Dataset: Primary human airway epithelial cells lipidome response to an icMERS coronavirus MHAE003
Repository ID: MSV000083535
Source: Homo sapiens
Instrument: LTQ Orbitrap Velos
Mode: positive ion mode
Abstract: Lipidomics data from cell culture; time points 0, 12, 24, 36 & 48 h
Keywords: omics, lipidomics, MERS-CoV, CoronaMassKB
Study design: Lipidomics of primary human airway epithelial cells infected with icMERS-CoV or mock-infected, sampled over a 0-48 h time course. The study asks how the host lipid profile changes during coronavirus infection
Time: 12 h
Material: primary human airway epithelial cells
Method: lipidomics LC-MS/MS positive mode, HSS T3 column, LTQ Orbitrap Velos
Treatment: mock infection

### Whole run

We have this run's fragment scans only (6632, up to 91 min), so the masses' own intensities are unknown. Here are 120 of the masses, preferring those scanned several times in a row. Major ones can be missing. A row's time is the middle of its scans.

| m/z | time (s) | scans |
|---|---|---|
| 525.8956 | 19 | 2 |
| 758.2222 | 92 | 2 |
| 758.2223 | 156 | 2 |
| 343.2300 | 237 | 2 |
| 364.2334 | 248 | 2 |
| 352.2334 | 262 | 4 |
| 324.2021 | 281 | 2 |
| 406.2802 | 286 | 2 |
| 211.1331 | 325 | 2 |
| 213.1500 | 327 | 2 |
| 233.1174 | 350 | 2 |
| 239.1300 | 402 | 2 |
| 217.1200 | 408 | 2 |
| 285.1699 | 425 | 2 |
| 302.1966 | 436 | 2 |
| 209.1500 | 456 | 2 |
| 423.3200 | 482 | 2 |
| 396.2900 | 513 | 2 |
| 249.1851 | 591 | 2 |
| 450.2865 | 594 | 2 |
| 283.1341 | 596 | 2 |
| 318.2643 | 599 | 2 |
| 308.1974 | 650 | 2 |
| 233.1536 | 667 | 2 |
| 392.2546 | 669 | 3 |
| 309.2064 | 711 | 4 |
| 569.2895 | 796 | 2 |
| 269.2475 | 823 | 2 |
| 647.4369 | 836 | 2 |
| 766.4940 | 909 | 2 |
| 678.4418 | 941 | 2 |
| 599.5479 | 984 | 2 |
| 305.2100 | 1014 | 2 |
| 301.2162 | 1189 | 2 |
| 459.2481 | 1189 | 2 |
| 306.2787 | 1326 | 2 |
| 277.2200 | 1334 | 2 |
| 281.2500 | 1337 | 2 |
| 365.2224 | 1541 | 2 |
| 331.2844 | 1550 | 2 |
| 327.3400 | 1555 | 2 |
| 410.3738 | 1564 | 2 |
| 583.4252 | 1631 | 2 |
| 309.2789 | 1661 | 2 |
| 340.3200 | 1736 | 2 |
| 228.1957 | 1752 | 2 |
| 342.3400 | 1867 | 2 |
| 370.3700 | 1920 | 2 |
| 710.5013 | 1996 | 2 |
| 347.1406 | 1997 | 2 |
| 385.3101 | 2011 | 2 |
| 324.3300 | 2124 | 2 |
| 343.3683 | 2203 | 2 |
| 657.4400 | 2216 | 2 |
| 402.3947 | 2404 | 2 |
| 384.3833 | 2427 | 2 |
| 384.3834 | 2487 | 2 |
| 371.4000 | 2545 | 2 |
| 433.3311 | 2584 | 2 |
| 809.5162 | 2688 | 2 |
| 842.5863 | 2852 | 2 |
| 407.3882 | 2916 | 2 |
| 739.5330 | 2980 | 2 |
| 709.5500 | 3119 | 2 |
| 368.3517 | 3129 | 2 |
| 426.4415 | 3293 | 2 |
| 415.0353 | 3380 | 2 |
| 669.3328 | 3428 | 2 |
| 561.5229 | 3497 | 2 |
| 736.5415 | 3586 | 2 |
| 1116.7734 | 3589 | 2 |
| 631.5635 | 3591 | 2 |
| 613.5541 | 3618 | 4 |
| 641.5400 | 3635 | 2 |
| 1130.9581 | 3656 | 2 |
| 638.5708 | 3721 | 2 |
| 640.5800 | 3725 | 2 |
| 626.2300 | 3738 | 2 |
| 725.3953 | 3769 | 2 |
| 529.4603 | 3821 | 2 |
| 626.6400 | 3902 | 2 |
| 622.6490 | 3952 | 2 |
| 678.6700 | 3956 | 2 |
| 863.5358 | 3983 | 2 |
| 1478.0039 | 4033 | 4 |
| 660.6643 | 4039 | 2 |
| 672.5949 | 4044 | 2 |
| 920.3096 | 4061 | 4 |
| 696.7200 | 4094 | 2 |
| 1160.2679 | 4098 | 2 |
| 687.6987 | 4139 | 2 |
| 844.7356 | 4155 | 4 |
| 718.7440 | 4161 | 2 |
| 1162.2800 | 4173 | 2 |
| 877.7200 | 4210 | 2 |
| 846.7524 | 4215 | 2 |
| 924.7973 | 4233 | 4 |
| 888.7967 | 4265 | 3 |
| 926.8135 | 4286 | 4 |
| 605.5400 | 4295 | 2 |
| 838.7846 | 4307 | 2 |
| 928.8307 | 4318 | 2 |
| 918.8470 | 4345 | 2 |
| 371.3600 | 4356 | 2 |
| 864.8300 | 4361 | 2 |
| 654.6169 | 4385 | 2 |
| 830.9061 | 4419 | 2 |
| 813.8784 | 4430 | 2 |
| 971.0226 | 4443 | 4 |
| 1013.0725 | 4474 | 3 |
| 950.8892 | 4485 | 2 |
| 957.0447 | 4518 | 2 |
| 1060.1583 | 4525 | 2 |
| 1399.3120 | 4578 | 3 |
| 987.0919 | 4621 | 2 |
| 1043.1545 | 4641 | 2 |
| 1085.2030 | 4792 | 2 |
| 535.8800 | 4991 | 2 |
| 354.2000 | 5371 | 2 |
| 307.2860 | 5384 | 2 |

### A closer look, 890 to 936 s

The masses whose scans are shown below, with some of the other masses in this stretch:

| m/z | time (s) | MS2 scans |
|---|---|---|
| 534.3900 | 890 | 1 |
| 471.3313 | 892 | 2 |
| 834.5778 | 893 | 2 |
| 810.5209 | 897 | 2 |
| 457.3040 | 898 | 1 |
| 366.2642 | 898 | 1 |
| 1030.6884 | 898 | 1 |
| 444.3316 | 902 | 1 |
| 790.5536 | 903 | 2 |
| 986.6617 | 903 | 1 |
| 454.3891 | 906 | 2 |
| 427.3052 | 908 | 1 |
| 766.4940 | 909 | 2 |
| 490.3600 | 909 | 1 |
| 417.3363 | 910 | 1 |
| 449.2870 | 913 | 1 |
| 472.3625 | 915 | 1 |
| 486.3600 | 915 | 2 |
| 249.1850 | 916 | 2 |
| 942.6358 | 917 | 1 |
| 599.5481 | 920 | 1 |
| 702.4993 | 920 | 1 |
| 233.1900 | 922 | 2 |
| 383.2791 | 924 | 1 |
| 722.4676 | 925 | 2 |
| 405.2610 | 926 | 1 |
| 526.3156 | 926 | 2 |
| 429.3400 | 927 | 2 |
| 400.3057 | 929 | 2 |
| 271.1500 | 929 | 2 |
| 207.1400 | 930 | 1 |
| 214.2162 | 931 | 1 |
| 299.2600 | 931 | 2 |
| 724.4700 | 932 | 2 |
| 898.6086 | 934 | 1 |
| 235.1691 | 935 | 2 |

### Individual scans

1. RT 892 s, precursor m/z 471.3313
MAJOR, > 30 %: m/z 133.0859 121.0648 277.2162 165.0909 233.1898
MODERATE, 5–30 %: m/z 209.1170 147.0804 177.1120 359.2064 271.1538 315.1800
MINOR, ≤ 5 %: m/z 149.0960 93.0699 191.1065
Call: [M+H]+ of C26H46O7; best candidate, uncertain: CC(C)(C)CC(C)(C)c1ccc(OCCOCCOCCOCCOCCOCCO)cc1. Estimated probability 0.67. Likely class: Benzene and substituted derivatives.
Structure candidates for C26H46O7 [M+H]+, most likely first: CC(C)(C)CC(C)(C)c1ccc(OCCOCCOCCOCCOCCOCCO)cc1: 0.67 | something else: 0.33
Peak formulas, by exact mass: 93.0699: C7H9+ | 121.0648: C8H9O+ | 147.0804: C10H11O+ | 149.0960: C10H13O+ | 165.0909: C10H13O2+ | 209.1170: C12H17O3+ | 233.1898: C16H25O+ | 271.1538: C14H23O5+ | 277.2162: C18H29O2+ | 315.1800: C16H27O6+ | 359.2064: C18H31O7+

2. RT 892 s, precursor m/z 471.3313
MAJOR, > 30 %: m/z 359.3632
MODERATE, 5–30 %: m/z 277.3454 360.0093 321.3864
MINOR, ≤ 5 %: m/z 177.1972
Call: The ion is C26H47O7+. This scan alone may not settle the call. Some main peaks are unassigned, so the spectrum may be mixed.

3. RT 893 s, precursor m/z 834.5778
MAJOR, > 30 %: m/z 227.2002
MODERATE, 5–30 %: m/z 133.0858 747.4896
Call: Tentatively CCCCCCCCCCCC(=O)OCCOCCOCCOCCOCCOCCOCCOCCOCCOCCOCCOCCOCCOCCO or a related isomer (C40H80O16, [M+NH4]+). Estimated probability 0.51.
Peak formulas, by exact mass: 133.0858: C6H13O3+ | 227.2002: C14H27O2+

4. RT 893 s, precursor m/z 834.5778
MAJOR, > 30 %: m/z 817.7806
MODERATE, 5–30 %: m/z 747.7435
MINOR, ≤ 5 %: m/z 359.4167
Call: Ion formula probably C40H84NO16+. This scan alone may not settle the call. Some main peaks are unassigned, so the spectrum may be mixed.

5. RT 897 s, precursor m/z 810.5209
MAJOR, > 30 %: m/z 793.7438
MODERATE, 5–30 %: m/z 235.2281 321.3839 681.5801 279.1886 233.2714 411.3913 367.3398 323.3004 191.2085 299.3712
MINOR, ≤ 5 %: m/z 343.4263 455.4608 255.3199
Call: The ion is C40H76NO15+. This scan alone may not settle the call. Some main peaks are unassigned, so the spectrum may be mixed.

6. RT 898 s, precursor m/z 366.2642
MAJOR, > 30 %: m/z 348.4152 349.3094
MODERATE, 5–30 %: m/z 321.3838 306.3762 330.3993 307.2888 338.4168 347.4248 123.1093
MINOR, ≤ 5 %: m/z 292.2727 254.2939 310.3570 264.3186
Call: Ion formula probably C21H36NO4+. This scan alone may not settle the call. Some main peaks are unassigned, so the spectrum may be mixed.

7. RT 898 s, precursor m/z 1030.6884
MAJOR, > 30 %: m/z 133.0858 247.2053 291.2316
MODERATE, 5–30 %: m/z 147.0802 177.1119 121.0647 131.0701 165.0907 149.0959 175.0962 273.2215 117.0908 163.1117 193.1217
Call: [M+NH4]+ of C51H96O19; best candidate, uncertain: CCCCCCCCCc1ccc(OCCOCCOCCOCCOCCOCCOCCOCCOCCOCCOCCOCCOCCOCCOCCOCCOCCOCCO)cc1. Estimated probability 0.68.
Structure candidates for C51H96O19 [M+NH4]+, most likely first: CCCCCCCCCc1ccc(OCCOCCOCCOCCOCCOCCOCCOCCOCCOCCOCCOCCOCCOCCOCCOCCOCCOCCO)cc1: 0.68 | something else: 0.32
Peak formulas, by exact mass: 117.0908: C6H13O2+ | 121.0647: C8H9O+ | 131.0701: C6H11O3+ | 133.0858: C6H13O3+ | 147.0802: C10H11O+ | 149.0959: C10H13O+ | 163.1117: C11H15O+ | 165.0907: C10H13O2+ | 175.0962: C8H15O4+ | 177.1119: C8H17O4+ | 193.1217: C12H17O2+ | 247.2053: C17H27O+ | 273.2215: C19H29O+ | 291.2316: C19H31O2+

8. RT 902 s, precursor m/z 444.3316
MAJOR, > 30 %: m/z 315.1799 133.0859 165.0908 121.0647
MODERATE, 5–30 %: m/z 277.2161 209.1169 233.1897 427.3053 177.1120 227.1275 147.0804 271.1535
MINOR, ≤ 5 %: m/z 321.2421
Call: [M+NH4]+ of C24H42O6, probably CC(C)(C)CC(C)(C)c1ccc(OCCOCCOCCOCCOCCO)cc1. Estimated probability 0.71. Likely class: Benzene and substituted derivatives.
Structure candidates for C24H42O6 [M+NH4]+, most likely first: CC(C)(C)CC(C)(C)c1ccc(OCCOCCOCCOCCOCCO)cc1: 0.71 | CCCCCC(C)(C)c1ccc(OCCOCCOCCOCCOCCO)cc1: 0.04 | something else: 0.25
Peak formulas, by exact mass: 121.0647: C8H9O+ | 147.0804: C10H11O+ | 165.0908: C10H13O2+ | 209.1169: C12H17O3+ | 227.1275: C12H19O4+ | 233.1897: C16H25O+ (piece *CCOc1ccc(C(C)(C)CC(C)(C)C)cc1) | 271.1535: C14H23O5+ | 315.1799: C16H27O6+ (piece *c1ccc(OCCOCCOCCOCCOCCO)cc1) | 427.3053: C24H43O6+ loss of NH3

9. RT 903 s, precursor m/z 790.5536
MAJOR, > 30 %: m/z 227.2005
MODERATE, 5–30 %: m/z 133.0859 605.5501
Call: Tentatively CCCCCCCCCCCC(=O)OCCOCCOCCOCCOCCOCCOCCOCCOCCOCCOCCOCCOCCO or a related isomer (C38H76O15, [M+NH4]+). This scan alone may not settle the call. Estimated probability 0.57.
Peak formulas, by exact mass: 133.0859: C6H13O3+ | 227.2005: C14H27O2+

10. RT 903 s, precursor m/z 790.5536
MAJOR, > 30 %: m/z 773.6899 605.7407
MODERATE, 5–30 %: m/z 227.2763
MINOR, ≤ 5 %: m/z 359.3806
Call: Ion formula probably C38H80NO15+. This scan alone may not settle the call. Some main peaks are unassigned, so the spectrum may be mixed.

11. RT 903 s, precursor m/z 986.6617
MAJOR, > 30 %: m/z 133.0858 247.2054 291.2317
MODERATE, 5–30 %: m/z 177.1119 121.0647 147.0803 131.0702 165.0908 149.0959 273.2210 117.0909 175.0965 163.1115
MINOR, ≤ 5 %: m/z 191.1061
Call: [M+NH4]+ of C49H92O18; best candidate, uncertain: CCCCCCCCCc1ccc(OCCOCCOCCOCCOCCOCCOCCOCCOCCOCCOCCOCCOCCOCCOCCOCCOCCO)cc1. Estimated probability 0.60.
Structure candidates for C49H92O18 [M+NH4]+, most likely first: CCCCCCCCCc1ccc(OCCOCCOCCOCCOCCOCCOCCOCCOCCOCCOCCOCCOCCOCCOCCOCCOCCO)cc1: 0.60 | something else: 0.40
Peak formulas, by exact mass: 117.0909: C6H13O2+ | 121.0647: C8H9O+ | 131.0702: C6H11O3+ | 133.0858: C6H13O3+ | 147.0803: C10H11O+ | 149.0959: C10H13O+ | 163.1115: C11H15O+ | 165.0908: C10H13O2+ | 175.0965: C8H15O4+ | 177.1119: C8H17O4+ | 191.1061: C12H15O2+ | 247.2054: C17H27O+ | 273.2210: C19H29O+ | 291.2317: C19H31O2+

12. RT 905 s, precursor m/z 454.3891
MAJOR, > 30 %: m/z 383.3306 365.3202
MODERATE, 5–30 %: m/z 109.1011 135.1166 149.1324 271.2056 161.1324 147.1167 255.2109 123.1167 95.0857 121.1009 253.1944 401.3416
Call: C27H52NO4+; most likely C27H48O4 as [M+NH4]+. No structure assigned. This scan alone may not settle the call. Estimated probability 0.80.
Peak formulas, by exact mass: 95.0857: C7H11+ | 109.1011: C8H13+ | 121.1009: C9H13+ | 123.1167: C9H15+ | 135.1166: C10H15+ | 147.1167: C11H15+ | 149.1324: C11H17+ | 161.1324: C12H17+ | 365.3202: C27H41+ | 383.3306: C27H43O+ | 401.3416: C27H45O2+ loss of 2 H2O + NH3

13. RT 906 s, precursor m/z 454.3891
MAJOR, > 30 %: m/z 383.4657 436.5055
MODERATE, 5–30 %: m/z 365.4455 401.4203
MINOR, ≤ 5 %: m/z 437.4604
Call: Ion formula probably C27H52NO4+. This scan alone may not settle the call. Some main peaks are unassigned, so the spectrum may be mixed.

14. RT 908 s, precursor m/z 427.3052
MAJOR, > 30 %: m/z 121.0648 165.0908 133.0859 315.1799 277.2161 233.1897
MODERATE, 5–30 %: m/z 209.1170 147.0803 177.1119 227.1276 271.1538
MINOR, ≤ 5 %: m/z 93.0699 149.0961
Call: [M+H]+ of C24H42O6; best candidate, uncertain: CC(C)(C)CC(C)(C)c1ccc(OCCOCCOCCOCCOCCO)cc1. Estimated probability 0.69. Likely class: Benzene and substituted derivatives.
Structure candidates for C24H42O6 [M+H]+, most likely first: CC(C)(C)CC(C)(C)c1ccc(OCCOCCOCCOCCOCCO)cc1: 0.69 | CCCCCC(C)(C)c1ccc(OCCOCCOCCOCCOCCO)cc1: 0.04 | something else: 0.27
Peak formulas, by exact mass: 93.0699: C7H9+ | 121.0648: C8H9O+ | 147.0803: C10H11O+ | 165.0908: C10H13O2+ | 209.1170: C12H17O3+ | 227.1276: C12H19O4+ | 233.1897: C16H25O+ | 271.1538: C14H23O5+ | 277.2161: C18H29O2+ | 315.1799: C16H27O6+

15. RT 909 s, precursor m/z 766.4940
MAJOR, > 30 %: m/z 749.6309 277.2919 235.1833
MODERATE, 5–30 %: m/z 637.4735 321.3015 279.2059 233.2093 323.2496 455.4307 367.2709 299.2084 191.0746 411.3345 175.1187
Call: The ion is C38H72NO14+. This scan alone may not settle the call. Some main peaks are unassigned, so the spectrum may be mixed.

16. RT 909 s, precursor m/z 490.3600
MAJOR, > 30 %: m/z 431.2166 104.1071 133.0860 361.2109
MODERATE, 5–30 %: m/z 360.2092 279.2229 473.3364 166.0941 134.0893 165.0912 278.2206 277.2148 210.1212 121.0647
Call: Neutral losses: NH3 to 473.3364. Small ions: 104.1071 C5H14NO+. Possible markers: 104.1071 (choline). No formula scored well. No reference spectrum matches.

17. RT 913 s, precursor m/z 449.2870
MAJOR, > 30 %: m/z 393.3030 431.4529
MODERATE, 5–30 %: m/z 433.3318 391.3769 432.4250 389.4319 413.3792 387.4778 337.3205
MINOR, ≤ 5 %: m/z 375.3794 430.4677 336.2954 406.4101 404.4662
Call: Appears at about the same time as scan 14, and together they fit one molecule, C24H42O6, as [M+H]+ there and [M+Na]+ here. That would make the ion C24H42NaO6+.

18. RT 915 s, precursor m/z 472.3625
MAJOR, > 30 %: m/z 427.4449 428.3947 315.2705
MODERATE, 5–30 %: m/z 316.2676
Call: Ion formula probably C26H50NO6+. This scan alone may not settle the call. Some main peaks are unassigned, so the spectrum may be mixed.

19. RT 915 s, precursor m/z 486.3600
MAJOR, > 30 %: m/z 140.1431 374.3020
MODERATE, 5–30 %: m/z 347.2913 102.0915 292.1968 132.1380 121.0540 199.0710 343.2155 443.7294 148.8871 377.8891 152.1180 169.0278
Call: Small ions: 140.1431 C9H18N+, 132.1380 C7H18NO+. No formula scored well. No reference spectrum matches.

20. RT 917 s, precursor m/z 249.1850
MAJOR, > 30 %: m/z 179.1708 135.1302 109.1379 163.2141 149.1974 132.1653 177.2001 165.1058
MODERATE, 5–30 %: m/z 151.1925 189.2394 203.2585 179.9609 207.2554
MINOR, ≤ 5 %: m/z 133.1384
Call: The ion is C16H25O2+. This scan alone may not settle the call. Some main peaks are unassigned, so the spectrum may be mixed.

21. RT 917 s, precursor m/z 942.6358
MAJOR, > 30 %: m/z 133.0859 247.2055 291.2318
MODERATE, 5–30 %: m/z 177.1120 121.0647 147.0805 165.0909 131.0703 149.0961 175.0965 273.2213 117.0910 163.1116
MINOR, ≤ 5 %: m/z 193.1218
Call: Tentatively CCCCCCCCCc1ccc(OCCOCCOCCOCCOCCOCCOCCOCCOCCOCCOCCOCCOCCOCCOCCOCCO)cc1 or a related isomer (C47H88O17, [M+NH4]+). Estimated probability 0.51.
Structure candidates for C47H88O17 [M+NH4]+, most likely first: CCCCCCCCCc1ccc(OCCOCCOCCOCCOCCOCCOCCOCCOCCOCCOCCOCCOCCOCCOCCOCCO)cc1: 0.19 | CCCCCC(C)(CC)c1ccc(OCCOCCOCCOCCOCCOCCOCCOCCOCCOCCOCCOCCOCCOCCOCCOCCO)cc1: 0.05 | CCCCCCC(C)(C)c1ccc(OCCOCCOCCOCCOCCOCCOCCOCCOCCOCCOCCOCCOCCOCCOCCOCCO)cc1: 0.04 | CCCC(C)(CC(C)C)c1ccc(OCCOCCOCCOCCOCCOCCOCCOCCOCCOCCOCCOCCOCCOCCOCCOCCO)cc1: 0.03 | something else: 0.69
Peak formulas, by exact mass: 117.0910: C6H13O2+ | 121.0647: C8H9O+ | 131.0703: C6H11O3+ | 133.0859: C6H13O3+ | 147.0805: C10H11O+ | 149.0961: C10H13O+ | 163.1116: C11H15O+ | 165.0909: C10H13O2+ | 175.0965: C8H15O4+ | 177.1120: C8H17O4+ | 193.1218: C12H17O2+ | 247.2055: C17H27O+ | 273.2213: C19H29O+ | 291.2318: C19H31O2+

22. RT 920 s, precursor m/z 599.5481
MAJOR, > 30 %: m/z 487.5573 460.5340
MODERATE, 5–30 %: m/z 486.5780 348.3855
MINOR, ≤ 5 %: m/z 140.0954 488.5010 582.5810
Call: The ion is C35H67N8+. This scan alone may not settle the call. Some main peaks are unassigned, so the spectrum may be mixed.

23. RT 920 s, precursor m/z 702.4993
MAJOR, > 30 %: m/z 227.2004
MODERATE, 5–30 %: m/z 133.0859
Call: Likely CCCCCCCCCCCC(=O)OCCOCCOCCOCCOCCOCCOCCOCCOCCOCCOCCO or a close isomer (C34H68O13, [M+NH4]+). Estimated probability 0.75. Likely class: Fatty Acyls.
Peak formulas, by exact mass: 133.0859: C6H13O3+ | 227.2004: C14H27O2+

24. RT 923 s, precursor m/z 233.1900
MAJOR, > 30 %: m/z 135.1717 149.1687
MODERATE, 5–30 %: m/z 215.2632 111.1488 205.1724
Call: The ion is C16H25O+. This scan alone may not settle the call. Some main peaks are unassigned, so the spectrum may be mixed.

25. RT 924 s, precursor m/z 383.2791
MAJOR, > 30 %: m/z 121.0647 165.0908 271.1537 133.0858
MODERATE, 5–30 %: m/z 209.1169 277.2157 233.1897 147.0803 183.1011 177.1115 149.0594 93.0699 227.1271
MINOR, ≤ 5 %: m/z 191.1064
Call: [M+H]+ of C22H38O5, probably Triton X-45(n=4), CC(C)(C)CC(C)(C)c1ccc(OCCOCCOCCOCCO)cc1. Estimated probability 0.75. Likely class: Benzene and substituted derivatives.
Structure candidates for C22H38O5 [M+H]+, most likely first: Triton X-45(n=4), CC(C)(C)CC(C)(C)c1ccc(OCCOCCOCCOCCO)cc1: 0.75 | something else: 0.25
Peak formulas, by exact mass: 93.0699: C7H9+ | 121.0647: C8H9O+ | 147.0803: C10H11O+ | 149.0594: C9H9O2+ | 165.0908: C10H13O2+ | 183.1011: C10H15O3+ | 209.1169: C12H17O3+ | 227.1271: C12H19O4+ | 233.1897: C16H25O+ (piece *CCOc1ccc(C(C)(C)CC(C)(C)C)cc1) | 271.1537: C14H23O5+ (piece *c1ccc(OCCOCCOCCOCCO)cc1) | 277.2157: C18H29O2+ (piece *CCOCCOc1ccc(C(C)(C)CC(C)(C)C)cc1)

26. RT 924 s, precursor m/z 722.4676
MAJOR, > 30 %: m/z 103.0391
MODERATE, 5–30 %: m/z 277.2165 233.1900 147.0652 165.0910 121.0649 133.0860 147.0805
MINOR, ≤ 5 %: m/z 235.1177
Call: [M+NH4]+ of C36H64O13; best candidate, uncertain: CC(C)(C)CC(C)(C)c1ccc(OCCOCCOCCOCCOCCOCCOCCOCCOCCOCCOCC(=O)O)cc1. Estimated probability 0.54.
Structure candidates for C36H64O13 [M+NH4]+, most likely first: CC(C)(C)CC(C)(C)c1ccc(OCCOCCOCCOCCOCCOCCOCCOCCOCCOCCOCC(=O)O)cc1: 0.54 | CCCCCCCCc1ccc(OCCOCCOCCOCCOCCOCCOCCOCCOCCOCCOCC(=O)O)cc1: 0.14 | something else: 0.32
Peak formulas, by exact mass: 103.0391: C4H7O3+ | 121.0649: C8H9O+ | 133.0860: C6H13O3+ | 147.0652: C6H11O4+ | 147.0805: C10H11O+ | 165.0910: C10H13O2+ | 233.1900: C16H25O+ | 235.1177: C10H19O6+ | 277.2165: C18H29O2+

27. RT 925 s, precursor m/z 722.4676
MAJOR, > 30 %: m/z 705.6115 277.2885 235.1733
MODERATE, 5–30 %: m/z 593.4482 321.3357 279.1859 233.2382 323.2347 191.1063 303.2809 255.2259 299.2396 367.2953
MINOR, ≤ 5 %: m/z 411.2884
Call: The ion is C36H68NO13+. This scan alone may not settle the call. Some main peaks are unassigned, so the spectrum may be mixed.

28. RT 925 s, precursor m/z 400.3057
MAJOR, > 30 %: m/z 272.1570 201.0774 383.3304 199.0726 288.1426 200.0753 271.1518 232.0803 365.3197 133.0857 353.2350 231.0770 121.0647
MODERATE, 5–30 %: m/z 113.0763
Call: Ion formula probably C22H42NO5+. Some main peaks are unassigned, so the spectrum may be mixed.

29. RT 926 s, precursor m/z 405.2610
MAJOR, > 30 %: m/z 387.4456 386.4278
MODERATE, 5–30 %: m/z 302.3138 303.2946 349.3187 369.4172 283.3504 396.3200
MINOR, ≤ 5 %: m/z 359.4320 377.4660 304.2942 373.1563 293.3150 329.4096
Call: Appears at about the same time as scan 25, and together they fit one molecule, C22H38O5, as [M+H]+ there and [M+Na]+ here. The ion is then C22H38NaO5+.

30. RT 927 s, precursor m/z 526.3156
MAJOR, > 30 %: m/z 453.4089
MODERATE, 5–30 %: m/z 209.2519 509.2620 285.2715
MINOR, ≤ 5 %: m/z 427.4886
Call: The ion is C31H44NO6+. This scan alone may not settle the call. Some main peaks are unassigned, so the spectrum may be mixed.

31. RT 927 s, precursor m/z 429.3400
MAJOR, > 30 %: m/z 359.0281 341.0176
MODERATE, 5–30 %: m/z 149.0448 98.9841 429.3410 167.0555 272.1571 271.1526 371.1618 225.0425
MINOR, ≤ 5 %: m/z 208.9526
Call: Reads as siloxane background ion. Estimated probability 0.95.

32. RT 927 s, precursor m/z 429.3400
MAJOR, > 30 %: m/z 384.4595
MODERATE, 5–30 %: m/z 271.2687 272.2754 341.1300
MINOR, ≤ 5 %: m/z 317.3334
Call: Ion formula probably C24H46NO5+. What was isolated is the M+1 isotope of that ion.

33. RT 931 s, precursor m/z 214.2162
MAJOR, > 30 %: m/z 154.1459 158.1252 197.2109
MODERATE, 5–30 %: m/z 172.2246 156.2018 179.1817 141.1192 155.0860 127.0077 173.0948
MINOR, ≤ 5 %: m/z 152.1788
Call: Ion formula probably C13H28NO+. This scan alone may not settle the call. Some main peaks are unassigned, so the spectrum may be mixed.

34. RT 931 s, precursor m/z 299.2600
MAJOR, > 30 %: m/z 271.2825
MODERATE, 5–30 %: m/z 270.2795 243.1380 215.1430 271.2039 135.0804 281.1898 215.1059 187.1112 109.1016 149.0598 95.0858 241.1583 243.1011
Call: Ion formula probably C18H35O3+. This scan alone may not settle the call.

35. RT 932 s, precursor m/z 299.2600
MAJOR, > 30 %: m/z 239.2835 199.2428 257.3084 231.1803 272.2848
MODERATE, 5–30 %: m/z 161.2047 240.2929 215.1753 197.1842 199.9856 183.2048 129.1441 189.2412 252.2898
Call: Ion formula probably C18H35O3+. This scan alone may not settle the call. Some main peaks are unassigned, so the spectrum may be mixed.

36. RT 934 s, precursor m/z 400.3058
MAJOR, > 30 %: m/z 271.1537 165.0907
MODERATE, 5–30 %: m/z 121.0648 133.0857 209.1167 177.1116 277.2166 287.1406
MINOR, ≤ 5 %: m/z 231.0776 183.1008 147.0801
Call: [M+NH4]+ of C22H38O5, probably Triton X-45(n=4), CC(C)(C)CC(C)(C)c1ccc(OCCOCCOCCOCCO)cc1. Estimated probability 0.74.
Structure candidates for C22H38O5 [M+NH4]+, most likely first: Triton X-45(n=4), CC(C)(C)CC(C)(C)c1ccc(OCCOCCOCCOCCO)cc1: 0.74 | CCCCCC(C)(C)c1ccc(OCCOCCOCCOCCO)cc1: 0.04 | something else: 0.22
Peak formulas, by exact mass: 121.0648: C8H9O+ | 165.0907: C10H13O2+ | 209.1167: C12H17O3+ | 271.1537: C14H23O5+ (piece *c1ccc(OCCOCCOCCOCCO)cc1)

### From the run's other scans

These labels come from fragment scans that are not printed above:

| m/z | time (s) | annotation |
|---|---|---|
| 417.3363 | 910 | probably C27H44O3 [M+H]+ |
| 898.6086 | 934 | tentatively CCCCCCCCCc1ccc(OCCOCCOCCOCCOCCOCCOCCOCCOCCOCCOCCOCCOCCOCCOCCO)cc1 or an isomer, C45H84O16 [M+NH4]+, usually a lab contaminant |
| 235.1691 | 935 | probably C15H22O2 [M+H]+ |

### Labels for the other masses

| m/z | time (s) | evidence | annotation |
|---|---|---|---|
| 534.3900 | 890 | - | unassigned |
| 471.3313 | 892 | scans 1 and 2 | tentatively CC(C)(C)CC(C)(C)c1ccc(OCCOCCOCCOCCOCCOCCO)cc1, C26H46O7 [M+H]+, usually a lab contaminant |
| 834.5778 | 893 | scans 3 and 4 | tentatively CCCCCCCCCCCC(=O)OCCOCCOCCOCCOCCOCCOCCOCCOCCOCCOCCOCCOCCOCCO or an isomer, C40H80O16 [M+NH4]+, usually a lab contaminant |
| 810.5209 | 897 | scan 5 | probably C40H76NO15+ (the spectrum may be mixed), in a PEG-type series, so probably a contaminant |
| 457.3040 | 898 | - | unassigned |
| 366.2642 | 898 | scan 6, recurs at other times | tentatively C21H36NO4+ (the spectrum may be mixed) (perhaps background, or a peak's tail) |
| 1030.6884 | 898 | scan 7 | tentatively CCCCCCCCCc1ccc(OCCOCCOCCOCCOCCOCCOCCOCCOCCOCCOCCOCCOCCOCCOCCOCCOCCOCCO)cc1, C51H96O19 [M+NH4]+, usually a lab contaminant |
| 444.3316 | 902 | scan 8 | likely CC(C)(C)CC(C)(C)c1ccc(OCCOCCOCCOCCOCCO)cc1, C24H42O6 [M+NH4]+, usually a lab contaminant |
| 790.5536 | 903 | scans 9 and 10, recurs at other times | tentatively CCCCCCCCCCCC(=O)OCCOCCOCCOCCOCCOCCOCCOCCOCCOCCOCCOCCOCCO or an isomer, C38H76O15 [M+NH4]+, usually a lab contaminant (perhaps background, or a peak's tail) |
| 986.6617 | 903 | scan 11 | tentatively CCCCCCCCCc1ccc(OCCOCCOCCOCCOCCOCCOCCOCCOCCOCCOCCOCCOCCOCCOCCOCCOCCO)cc1, C49H92O18 [M+NH4]+, usually a lab contaminant |
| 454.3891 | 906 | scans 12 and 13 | probably C27H48O4 [M+NH4]+ |
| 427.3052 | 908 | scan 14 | tentatively CC(C)(C)CC(C)(C)c1ccc(OCCOCCOCCOCCOCCO)cc1, C24H42O6 [M+H]+, usually a lab contaminant |
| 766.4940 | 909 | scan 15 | probably C38H72NO14+ (the spectrum may be mixed), in a PEG-type series, so probably a contaminant |
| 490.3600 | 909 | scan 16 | unassigned |
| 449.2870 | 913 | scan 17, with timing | probably [M+Na]+ of the molecule that gives 427.3052 (tentatively CC(C)(C)CC(C)(C)c1ccc(OCCOCCOCCOCCOCCO)cc1), usually a lab contaminant |
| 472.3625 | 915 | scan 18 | tentatively C26H50NO6+ (the spectrum may be mixed) |
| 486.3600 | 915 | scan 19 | unassigned |
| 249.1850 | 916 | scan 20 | probably C16H25O2+ (the spectrum may be mixed) |
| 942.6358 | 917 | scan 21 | tentatively CCCCCCCCCc1ccc(OCCOCCOCCOCCOCCOCCOCCOCCOCCOCCOCCOCCOCCOCCOCCOCCO)cc1 or an isomer, C47H88O17 [M+NH4]+, usually a lab contaminant |
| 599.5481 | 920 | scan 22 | probably C35H67N8+ (the spectrum may be mixed) |
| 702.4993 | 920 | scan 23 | likely CCCCCCCCCCCC(=O)OCCOCCOCCOCCOCCOCCOCCOCCOCCOCCOCCO or an isomer, C34H68O13 [M+NH4]+, usually a lab contaminant |
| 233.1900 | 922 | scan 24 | probably C16H25O+ (the spectrum may be mixed) |
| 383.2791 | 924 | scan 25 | likely Triton X-45(n=4), C22H38O5 [M+H]+, usually a lab contaminant |
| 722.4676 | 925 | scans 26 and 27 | tentatively CC(C)(C)CC(C)(C)c1ccc(OCCOCCOCCOCCOCCOCCOCCOCCOCCOCCOCC(=O)O)cc1, C36H64O13 [M+NH4]+, usually a lab contaminant |
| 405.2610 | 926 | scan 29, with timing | probably [M+Na]+ of the molecule that gives 383.2791 (likely Triton X-45(n=4)), usually a lab contaminant |
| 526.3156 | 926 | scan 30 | probably C31H44NO6+ (the spectrum may be mixed) |
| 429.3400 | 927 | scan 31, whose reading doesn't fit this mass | unassigned |
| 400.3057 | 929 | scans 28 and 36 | likely Triton X-45(n=4), C22H38O5 [M+NH4]+, usually a lab contaminant |
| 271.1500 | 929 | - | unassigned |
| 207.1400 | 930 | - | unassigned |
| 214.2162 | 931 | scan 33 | tentatively C13H28NO+ (the spectrum may be mixed) |
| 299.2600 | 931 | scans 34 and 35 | tentatively C18H35O3+ |
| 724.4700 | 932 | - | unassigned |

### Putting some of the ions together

- At 908 s, 2 masses probably come from one molecule, tentatively CC(C)(C)CC(C)(C)c1ccc(OCCOCCOCCOCCOCCO)cc1 (C24H42O6), usually a lab contaminant: 427.3052 [M+H]+ and 449.2870 [M+Na]+.
- At 924 s, 2 masses probably come from one molecule, likely Triton X-45(n=4) (C22H38O5), usually a lab contaminant: 383.2791 [M+H]+ and 405.2610 [M+Na]+.